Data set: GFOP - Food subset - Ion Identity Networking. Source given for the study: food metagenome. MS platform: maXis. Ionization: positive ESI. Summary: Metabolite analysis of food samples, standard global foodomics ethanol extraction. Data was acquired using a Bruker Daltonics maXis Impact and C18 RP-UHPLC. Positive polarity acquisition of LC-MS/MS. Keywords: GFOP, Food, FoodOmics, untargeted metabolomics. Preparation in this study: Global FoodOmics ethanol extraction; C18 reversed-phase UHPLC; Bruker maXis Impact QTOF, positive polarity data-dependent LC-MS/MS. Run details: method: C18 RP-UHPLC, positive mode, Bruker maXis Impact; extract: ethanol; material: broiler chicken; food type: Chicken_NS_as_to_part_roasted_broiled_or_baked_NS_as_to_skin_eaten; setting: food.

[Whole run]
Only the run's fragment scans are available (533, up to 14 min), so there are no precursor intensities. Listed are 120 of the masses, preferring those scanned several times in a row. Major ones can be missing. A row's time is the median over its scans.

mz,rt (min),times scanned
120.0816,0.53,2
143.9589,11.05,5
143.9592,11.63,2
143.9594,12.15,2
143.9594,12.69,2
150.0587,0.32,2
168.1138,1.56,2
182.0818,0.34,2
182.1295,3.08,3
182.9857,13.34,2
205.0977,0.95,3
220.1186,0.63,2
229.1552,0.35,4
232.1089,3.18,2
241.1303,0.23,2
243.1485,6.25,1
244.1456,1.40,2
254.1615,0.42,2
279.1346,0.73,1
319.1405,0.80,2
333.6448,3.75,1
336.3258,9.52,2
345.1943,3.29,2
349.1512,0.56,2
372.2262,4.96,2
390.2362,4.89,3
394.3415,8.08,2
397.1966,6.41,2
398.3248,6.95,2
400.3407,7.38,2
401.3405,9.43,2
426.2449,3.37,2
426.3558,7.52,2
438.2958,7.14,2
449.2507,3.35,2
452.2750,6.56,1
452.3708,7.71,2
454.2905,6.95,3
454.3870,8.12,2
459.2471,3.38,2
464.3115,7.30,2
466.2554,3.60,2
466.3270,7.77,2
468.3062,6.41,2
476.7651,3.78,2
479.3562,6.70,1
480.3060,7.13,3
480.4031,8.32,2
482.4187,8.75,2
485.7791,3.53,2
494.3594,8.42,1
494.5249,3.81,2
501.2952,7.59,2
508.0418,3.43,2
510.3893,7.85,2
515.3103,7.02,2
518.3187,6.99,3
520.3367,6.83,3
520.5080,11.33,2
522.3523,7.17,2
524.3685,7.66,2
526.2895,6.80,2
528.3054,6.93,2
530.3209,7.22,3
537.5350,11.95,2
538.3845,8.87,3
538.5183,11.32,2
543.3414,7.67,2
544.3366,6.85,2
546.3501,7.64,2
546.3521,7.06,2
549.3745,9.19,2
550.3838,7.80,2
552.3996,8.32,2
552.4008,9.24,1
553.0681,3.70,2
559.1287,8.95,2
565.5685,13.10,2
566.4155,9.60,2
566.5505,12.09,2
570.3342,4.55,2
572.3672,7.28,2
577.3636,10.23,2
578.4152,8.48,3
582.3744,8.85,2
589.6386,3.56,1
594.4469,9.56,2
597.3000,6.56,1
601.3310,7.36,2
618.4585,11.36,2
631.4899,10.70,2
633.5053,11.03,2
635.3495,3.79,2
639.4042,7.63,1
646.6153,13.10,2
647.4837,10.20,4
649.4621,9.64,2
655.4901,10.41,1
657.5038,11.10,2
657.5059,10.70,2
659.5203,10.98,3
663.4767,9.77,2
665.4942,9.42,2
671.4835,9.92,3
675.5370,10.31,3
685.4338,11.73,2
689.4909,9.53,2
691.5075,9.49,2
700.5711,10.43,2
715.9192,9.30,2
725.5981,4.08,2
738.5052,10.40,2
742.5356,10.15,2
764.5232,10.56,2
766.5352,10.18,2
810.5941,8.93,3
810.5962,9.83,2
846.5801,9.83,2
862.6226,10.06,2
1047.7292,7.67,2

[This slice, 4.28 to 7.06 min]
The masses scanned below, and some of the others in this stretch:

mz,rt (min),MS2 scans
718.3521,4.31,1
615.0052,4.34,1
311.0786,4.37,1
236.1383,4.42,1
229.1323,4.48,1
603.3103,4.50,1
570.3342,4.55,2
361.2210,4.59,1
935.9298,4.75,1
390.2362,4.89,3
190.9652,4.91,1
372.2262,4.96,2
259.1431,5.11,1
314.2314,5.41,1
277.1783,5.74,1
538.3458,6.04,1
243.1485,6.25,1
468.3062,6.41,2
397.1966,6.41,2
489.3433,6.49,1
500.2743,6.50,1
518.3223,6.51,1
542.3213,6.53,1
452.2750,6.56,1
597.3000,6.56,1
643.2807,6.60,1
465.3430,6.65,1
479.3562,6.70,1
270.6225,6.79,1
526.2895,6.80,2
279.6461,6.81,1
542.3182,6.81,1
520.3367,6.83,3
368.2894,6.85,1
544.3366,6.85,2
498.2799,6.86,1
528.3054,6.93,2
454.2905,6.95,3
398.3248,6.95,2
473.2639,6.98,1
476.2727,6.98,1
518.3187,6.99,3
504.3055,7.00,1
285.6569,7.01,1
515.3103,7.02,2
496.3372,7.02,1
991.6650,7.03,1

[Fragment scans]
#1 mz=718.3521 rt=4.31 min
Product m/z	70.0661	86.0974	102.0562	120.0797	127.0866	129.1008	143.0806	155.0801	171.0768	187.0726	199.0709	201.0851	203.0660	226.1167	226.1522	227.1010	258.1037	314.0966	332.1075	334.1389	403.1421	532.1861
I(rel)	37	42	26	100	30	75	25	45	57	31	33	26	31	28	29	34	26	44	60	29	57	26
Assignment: Low-mass fragments fit 102.0562 C4H8NO2+, 86.0974 C5H12N+, 70.0661 C4H8N+. Commonly read as 86.0974 (leucine or isoleucine immonium), 70.0661 (proline immonium), though other structures fit.

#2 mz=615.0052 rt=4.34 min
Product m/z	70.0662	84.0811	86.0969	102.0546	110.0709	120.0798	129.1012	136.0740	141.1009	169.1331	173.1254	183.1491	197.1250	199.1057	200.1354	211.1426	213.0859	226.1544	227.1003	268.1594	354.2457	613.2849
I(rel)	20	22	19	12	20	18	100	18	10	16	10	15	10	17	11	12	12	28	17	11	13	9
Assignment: Low-mass fragments fit 102.0546 C4H8NO2+, 86.0969 C5H12N+, 84.0811 C5H10N+, 70.0662 C4H8N+. Commonly read as 84.0811 (lysine or pipecolate immonium), 70.0662 (proline immonium), though other structures fit.

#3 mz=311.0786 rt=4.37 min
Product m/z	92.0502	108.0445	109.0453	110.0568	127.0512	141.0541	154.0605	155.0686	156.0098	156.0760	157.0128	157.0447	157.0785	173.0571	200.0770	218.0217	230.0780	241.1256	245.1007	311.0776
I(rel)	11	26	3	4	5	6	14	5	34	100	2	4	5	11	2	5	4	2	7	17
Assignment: [M+H]+ of C12H14N4O4S, probably Sulfadimethoxine, COc1cc(NS(=O)(=O)c2ccc(N)cc2)nc(OC)n1. Class: Benzene and substituted derivatives.
Peaks:
m/z 311.0776 C12H15N4O4S+ precursor
m/z 218.0217 C6H8N3O4S+ (C6H7N lost)
m/z 173.0571 C6H9N2O4+
m/z 156.0760 C6H10N3O2+
m/z 156.0098 C4H4N4OS+•
m/z 154.0605 C6H8N3O2+
m/z 141.0541 C7H9O3+
m/z 127.0512 C5H7N2O2+
m/z 108.0445 C6H6NO+
m/z 92.0502 C6H6N+
Chance of each structure for C12H14N4O4S [M+H]+:
0.78 Sulfadimethoxine, COc1cc(NS(=O)(=O)c2ccc(N)cc2)nc(OC)n1
0.09 sulphamoprine, COc1cc(OC)nc(NS(=O)(=O)c2ccc(N)cc2)n1
0.05 Sulfadoxine, COc1ncnc(NS(=O)(=O)c2ccc(N)cc2)c1OC
0.08 other

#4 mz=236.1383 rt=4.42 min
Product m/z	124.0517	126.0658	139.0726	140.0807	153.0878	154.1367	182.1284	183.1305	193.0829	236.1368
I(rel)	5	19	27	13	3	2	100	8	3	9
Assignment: Formula candidates: C12H18N3O2+, score 0.58. If right, neutral C12H17N3O2, [M+H]+. If C12H18N3O2+: assigned product ions: 182.1284 C9H16N3O+, 140.0807 C6H10N3O+, 126.0658 C5H8N3O+.

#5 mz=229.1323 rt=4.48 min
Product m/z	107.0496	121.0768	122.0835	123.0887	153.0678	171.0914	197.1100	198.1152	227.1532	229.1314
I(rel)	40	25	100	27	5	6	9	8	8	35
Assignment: Ion C14H17N2O+, likely [M+H]+ of C14H16N2O; structure open.
Peaks:
m/z 229.1314 C14H17N2O+ precursor
m/z 171.0914 C11H11N2+ (C3H6O lost)
m/z 122.0835 C7H10N2+•
m/z 121.0768 C7H9N2+
m/z 107.0496 C7H7O+

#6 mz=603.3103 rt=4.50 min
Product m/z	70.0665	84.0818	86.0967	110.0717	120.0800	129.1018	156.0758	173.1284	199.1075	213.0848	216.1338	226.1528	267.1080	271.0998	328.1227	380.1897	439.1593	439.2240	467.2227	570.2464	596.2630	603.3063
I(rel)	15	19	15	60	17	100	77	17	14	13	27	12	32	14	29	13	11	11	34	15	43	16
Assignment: Low-mass fragments fit 86.0967 C5H12N+, 84.0818 C5H10N+. Commonly read as 84.0818 (lysine or pipecolate immonium), though other structures fit.

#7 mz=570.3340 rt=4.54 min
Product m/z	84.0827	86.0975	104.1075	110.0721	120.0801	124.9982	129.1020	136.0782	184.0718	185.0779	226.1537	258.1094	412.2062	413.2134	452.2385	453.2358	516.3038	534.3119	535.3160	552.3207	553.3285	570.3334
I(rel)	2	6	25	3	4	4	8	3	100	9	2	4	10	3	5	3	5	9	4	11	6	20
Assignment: Low-mass fragments fit 104.1075 C5H14NO+, 86.0975 C5H12N+. Commonly read as 104.1075 (choline), though other structures fit.

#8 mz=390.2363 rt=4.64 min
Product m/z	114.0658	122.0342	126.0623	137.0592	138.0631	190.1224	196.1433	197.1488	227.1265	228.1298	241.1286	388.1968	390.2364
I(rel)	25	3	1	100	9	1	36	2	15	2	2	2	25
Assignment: Formula candidates: C21H32N3O4+, score 0.26.

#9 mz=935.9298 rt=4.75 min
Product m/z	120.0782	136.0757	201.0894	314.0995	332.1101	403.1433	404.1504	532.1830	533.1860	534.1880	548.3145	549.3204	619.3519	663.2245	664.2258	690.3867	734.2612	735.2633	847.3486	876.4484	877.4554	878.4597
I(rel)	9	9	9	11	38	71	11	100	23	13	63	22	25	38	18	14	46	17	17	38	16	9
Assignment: Not annotated.

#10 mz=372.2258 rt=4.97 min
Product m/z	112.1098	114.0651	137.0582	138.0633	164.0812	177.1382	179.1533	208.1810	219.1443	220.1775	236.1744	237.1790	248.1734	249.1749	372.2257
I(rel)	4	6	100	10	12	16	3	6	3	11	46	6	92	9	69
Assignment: Ion C21H30N3O3+, likely [M+H]+ of C21H29N3O3; structure open.
Peaks:
m/z 372.2257 C21H30N3O3+ precursor
m/z 236.1744 C13H22N3O+
m/z 208.1810 C12H22N3+
m/z 177.1382 C11H17N2+
m/z 164.0812 C8H10N3O+
m/z 137.0582 C6H7N3O+•
m/z 114.0651 C4H8N3O+

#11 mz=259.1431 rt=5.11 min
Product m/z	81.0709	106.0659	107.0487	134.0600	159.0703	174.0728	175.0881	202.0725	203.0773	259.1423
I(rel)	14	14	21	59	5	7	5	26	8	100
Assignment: Ion C15H19N2O2+, likely [M+H]+ of C15H18N2O2; structure open.
Peaks:
m/z 259.1423 C15H19N2O2+ precursor
m/z 202.0725 C11H10N2O2+•
m/z 134.0600 C8H8NO+
m/z 107.0487 C7H7O+
m/z 106.0659 C7H8N+
m/z 81.0709 C6H9+

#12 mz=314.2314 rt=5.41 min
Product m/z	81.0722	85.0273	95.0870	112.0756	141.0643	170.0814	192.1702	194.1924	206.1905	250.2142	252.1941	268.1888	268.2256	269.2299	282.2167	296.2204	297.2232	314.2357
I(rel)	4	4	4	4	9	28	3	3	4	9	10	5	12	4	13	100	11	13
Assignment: Ion formula C17H32NO4+; adduct and structure open.
Peaks:
m/z 314.2357 C17H32NO4+ precursor
m/z 296.2204 C17H30NO3+ (H2O lost)
m/z 268.2256 C16H30NO2+ (CH2O2 lost)
m/z 268.1888 C15H26NO3+ (C2H6O lost)
m/z 252.1941 C15H26NO2+ (C2H6O2 lost)
m/z 206.1905 C14H24N+
m/z 170.0814 C8H12NO3+

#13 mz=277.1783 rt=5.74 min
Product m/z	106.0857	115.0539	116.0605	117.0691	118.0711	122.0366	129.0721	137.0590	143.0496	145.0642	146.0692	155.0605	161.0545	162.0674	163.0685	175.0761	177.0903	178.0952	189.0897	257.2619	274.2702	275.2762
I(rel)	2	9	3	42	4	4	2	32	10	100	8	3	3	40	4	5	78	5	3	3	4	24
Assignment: [M+H-H2O]+ of 6-Gingerol (C17H26O4); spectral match. C(C(=O)CCc1ccc(O)c(OC)c1)C(O)CCCCC.
Peaks:
m/z 189.0897 C12H13O2+ (C5H12O lost)
m/z 177.0903 C11H13O2+
m/z 175.0761 C11H11O2+
m/z 162.0674 C10H10O2+•
m/z 145.0642 C10H9O+
m/z 143.0496 C10H7O+
m/z 137.0590 C8H9O2+
m/z 117.0691 C9H9+
m/z 115.0539 C9H7+

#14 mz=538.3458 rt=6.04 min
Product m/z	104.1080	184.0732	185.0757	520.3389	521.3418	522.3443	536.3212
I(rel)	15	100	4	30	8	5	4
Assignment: Ion C26H53NO8P+, likely [M+H]+ of C26H52NO8P; structure open. Class: Glycerophospholipids.
Peaks:
m/z 520.3389 C26H51NO7P+ (H2O lost)
m/z 104.1080 C5H14NO+

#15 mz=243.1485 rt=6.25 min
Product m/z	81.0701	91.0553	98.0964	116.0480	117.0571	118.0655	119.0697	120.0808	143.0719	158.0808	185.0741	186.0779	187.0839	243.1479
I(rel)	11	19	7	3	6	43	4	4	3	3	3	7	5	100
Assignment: Ion C15H19N2O+, likely [M+H]+ of C15H18N2O; structure open.
Peaks:
m/z 243.1479 C15H19N2O+ precursor
m/z 186.0779 C11H10N2O+•
m/z 120.0808 C8H10N+
m/z 118.0655 C8H8N+
m/z 117.0571 C8H7N+•
m/z 98.0964 C6H12N+
m/z 91.0553 C7H7+
m/z 81.0701 C6H9+
Chance of each structure for C15H18N2O [M+H]+:
0.10 CC(C)CCC1=NC(=Cc2ccccc2)C(=O)N1 (in silico)
0.90 other

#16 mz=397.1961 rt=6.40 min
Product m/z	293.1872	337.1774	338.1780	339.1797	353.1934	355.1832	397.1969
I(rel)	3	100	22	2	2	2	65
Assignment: Ion formula probably C22H30NaO5+.
Peaks:
m/z 397.1969 C22H30NaO5+ precursor
m/z 337.1774 C20H26NaO3+ (C2H4O2 lost)

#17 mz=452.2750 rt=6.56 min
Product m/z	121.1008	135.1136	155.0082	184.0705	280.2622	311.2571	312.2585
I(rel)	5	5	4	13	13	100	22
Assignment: Ion formula C21H43NO7P+; adduct and structure open. Class: Glycerophospholipids.
Peaks:
m/z 311.2571 C19H35O3+
m/z 280.2622 C18H34NO+
m/z 121.1008 C9H13+

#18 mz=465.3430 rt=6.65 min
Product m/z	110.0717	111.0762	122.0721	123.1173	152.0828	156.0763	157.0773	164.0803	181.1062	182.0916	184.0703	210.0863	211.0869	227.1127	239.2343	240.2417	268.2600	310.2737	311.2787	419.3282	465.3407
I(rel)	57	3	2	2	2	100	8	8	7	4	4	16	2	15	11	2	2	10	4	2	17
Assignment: Tentatively CCCCCCCCCCCCCCCC(=O)NCCC(=O)NC(Cc1cnc[nH]1)C(=O)O or a related isomer (C25H44N4O4, [M+H]+).
Peaks:
m/z 465.3407 C25H45N4O4+ precursor
m/z 310.2737 C19H36NO2+
m/z 227.1127 C9H15N4O3+
m/z 210.0863 C9H12N3O3+
m/z 156.0763 C6H10N3O2+
m/z 110.0717 C5H8N3+

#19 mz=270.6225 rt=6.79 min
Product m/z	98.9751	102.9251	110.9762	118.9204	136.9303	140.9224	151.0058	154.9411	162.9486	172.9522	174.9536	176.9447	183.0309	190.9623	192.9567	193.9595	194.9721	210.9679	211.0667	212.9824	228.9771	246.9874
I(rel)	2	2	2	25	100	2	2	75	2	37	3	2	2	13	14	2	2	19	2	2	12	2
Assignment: Likely inorganic or metal-containing ion.

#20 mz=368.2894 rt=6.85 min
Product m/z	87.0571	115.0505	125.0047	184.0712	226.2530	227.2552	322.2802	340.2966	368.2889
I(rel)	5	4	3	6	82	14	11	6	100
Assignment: Formula candidates: C20H38N3O3+, score 0.64. If right, neutral C20H37N3O3, [M+H]+. If C20H38N3O3+: assigned product ions: 340.2966 C19H38N3O2+, 226.2530 C15H32N+, 115.0505 C4H7N2O2+.

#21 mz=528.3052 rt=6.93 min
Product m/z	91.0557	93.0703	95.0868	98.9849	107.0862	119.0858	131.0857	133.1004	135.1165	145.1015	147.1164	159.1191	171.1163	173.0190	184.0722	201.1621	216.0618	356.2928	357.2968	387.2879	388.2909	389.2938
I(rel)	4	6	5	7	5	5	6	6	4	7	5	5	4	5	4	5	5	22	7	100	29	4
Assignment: [M+H]+ of LPE 22:5, C27H46NO7P (rule-based lipid annotation).
Peaks:
m/z 387.2879 C25H39O3+
m/z 216.0618 C5H15NO6P+
m/z 147.1164 C11H15+
m/z 145.1015 C11H13+
m/z 133.1004 C10H13+
m/z 131.0857 C10H11+
m/z 119.0858 C9H11+
m/z 107.0862 C8H11+
m/z 98.9849 H4O4P+
m/z 95.0868 C7H11+
m/z 93.0703 C7H9+

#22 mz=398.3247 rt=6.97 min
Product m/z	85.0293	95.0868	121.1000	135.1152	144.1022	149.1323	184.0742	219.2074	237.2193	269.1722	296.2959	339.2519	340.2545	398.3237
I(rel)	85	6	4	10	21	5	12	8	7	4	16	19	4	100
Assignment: Lipid: CAR 16:1 (C23H43NO4, [M+H]+).
Peaks:
m/z 398.3237 C23H44NO4+ precursor
m/z 339.2519 C20H35O4+ (C3H9N lost)
m/z 296.2959 C19H38NO+
m/z 149.1323 C11H17+
m/z 144.1022 C7H14NO2+
m/z 121.1000 C9H13+
m/z 95.0868 C7H11+
m/z 85.0293 C4H5O2+

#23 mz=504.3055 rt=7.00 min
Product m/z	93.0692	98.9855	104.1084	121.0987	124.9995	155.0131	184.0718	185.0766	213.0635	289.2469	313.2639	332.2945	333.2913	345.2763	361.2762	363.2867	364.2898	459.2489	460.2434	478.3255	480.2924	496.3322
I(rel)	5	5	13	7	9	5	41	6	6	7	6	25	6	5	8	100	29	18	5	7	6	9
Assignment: Ion formula C25H47NO7P+; adduct and structure open. Class: Glycerophospholipids.
Peaks:
m/z 460.2434 C22H39NO7P+ (C3H8 lost)
m/z 459.2489 C23H40O7P+ (C2H7N lost)
m/z 363.2867 C23H39O3+
m/z 361.2762 C23H37O3+
m/z 345.2763 C23H37O2+
m/z 332.2945 C22H38NO+
m/z 124.9995 C2H6O4P+
m/z 93.0692 C7H9+

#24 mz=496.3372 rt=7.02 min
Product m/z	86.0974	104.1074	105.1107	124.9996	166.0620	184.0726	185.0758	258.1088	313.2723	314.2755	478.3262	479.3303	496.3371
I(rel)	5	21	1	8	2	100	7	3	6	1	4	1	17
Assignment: Fragments are those of a lysophosphatidylcholine. Mass fits LPC 16:0, C24H50NO7P, as [M+H]+.
Peaks:
m/z 496.3371 C24H51NO7P+ precursor
m/z 478.3262 C24H49NO6P+ (H2O lost)
m/z 313.2723 C19H37O3+
m/z 124.9996 C2H6O4P+
m/z 104.1074 C5H14NO+
m/z 86.0974 C5H12N+

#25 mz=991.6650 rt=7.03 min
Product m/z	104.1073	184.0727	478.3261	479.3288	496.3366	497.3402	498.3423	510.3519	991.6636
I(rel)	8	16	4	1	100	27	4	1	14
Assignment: Appears at about the same time as scan 24, and together they fit one molecule, C24H50NO7P, as [M+H]+ there and [2M+H]+ here. That would make the ion C48H101N2O14P2+.
Peaks:
m/z 991.6636 C48H101N2O14P2+ precursor
m/z 104.1073 C5H14NO+

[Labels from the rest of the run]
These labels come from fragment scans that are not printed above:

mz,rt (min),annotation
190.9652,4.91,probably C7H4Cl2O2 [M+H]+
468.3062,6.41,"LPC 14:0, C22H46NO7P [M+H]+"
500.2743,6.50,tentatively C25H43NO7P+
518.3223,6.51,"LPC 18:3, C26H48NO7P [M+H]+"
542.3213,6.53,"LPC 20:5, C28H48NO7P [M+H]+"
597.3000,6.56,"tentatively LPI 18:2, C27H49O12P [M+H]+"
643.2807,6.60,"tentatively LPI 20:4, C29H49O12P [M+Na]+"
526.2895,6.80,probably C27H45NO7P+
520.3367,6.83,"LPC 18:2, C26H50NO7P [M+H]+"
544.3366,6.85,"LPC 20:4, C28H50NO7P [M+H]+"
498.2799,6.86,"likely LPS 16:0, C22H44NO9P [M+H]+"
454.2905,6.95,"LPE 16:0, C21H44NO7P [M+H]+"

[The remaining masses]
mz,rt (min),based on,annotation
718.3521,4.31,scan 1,unknown
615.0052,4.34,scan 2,unknown
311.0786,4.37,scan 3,"likely Sulfadimethoxine, C12H14N4O4S [M+H]+, often an added standard"
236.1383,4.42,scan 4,unknown
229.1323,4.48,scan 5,probably C14H16N2O [M+H]+
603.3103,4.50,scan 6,unknown
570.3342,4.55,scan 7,unknown
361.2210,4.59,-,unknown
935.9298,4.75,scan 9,unknown
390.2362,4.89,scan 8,unknown
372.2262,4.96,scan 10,probably C21H29N3O3 [M+H]+
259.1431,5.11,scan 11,probably C15H18N2O2 [M+H]+
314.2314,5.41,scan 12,C17H32NO4+
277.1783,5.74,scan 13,"putatively 6-Gingerol, C17H26O4 [M+H-H2O]+"
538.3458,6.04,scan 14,probably C26H52NO8P [M+H]+
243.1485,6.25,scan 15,probably C15H18N2O [M+H]+
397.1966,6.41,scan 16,tentatively C22H30NaO5+
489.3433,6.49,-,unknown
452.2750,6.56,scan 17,C21H43NO7P+
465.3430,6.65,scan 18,"tentatively CCCCCCCCCCCCCCCC(=O)NCCC(=O)NC(Cc1cnc[nH]1)C(=O)O or an isomer, C25H44N4O4 [M+H]+"
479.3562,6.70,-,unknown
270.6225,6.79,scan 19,probably an inorganic or metal-containing ion
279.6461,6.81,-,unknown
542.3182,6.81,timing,probably [M+Na]+ of the molecule that gives 520.3367 (LPC 18:2)
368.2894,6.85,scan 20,unknown
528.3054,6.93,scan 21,"LPE 22:5, C27H46NO7P [M+H]+"
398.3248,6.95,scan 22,"CAR 16:1, C23H43NO4 [M+H]+"
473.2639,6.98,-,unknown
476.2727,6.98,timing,probably [M+Na]+ of the molecule that gives 454.2905 (LPE 16:0)
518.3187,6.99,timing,probably [M+Na]+ of the molecule that gives 496.3372 (LPC 16:0)
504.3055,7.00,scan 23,C25H47NO7P+
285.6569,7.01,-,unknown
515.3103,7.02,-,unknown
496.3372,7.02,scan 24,"LPC 16:0, C24H50NO7P [M+H]+"
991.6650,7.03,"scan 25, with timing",probably [2M+H]+ of the molecule that gives 496.3372 (LPC 16:0)

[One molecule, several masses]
- At 6.83 min, 2 masses probably come from one molecule, LPC 18:2 (C26H50NO7P): 520.3367 [M+H]+ and 542.3182 [M+Na]+.
- At 6.95 min, 2 masses probably come from one molecule, LPE 16:0 (C21H44NO7P): 454.2905 [M+H]+ and 476.2727 [M+Na]+.
- At 7.02 min, 3 masses probably come from one molecule, LPC 16:0 (C24H50NO7P): 496.3372 [M+H]+, 518.3187 [M+Na]+ and 991.6650 [2M+H]+.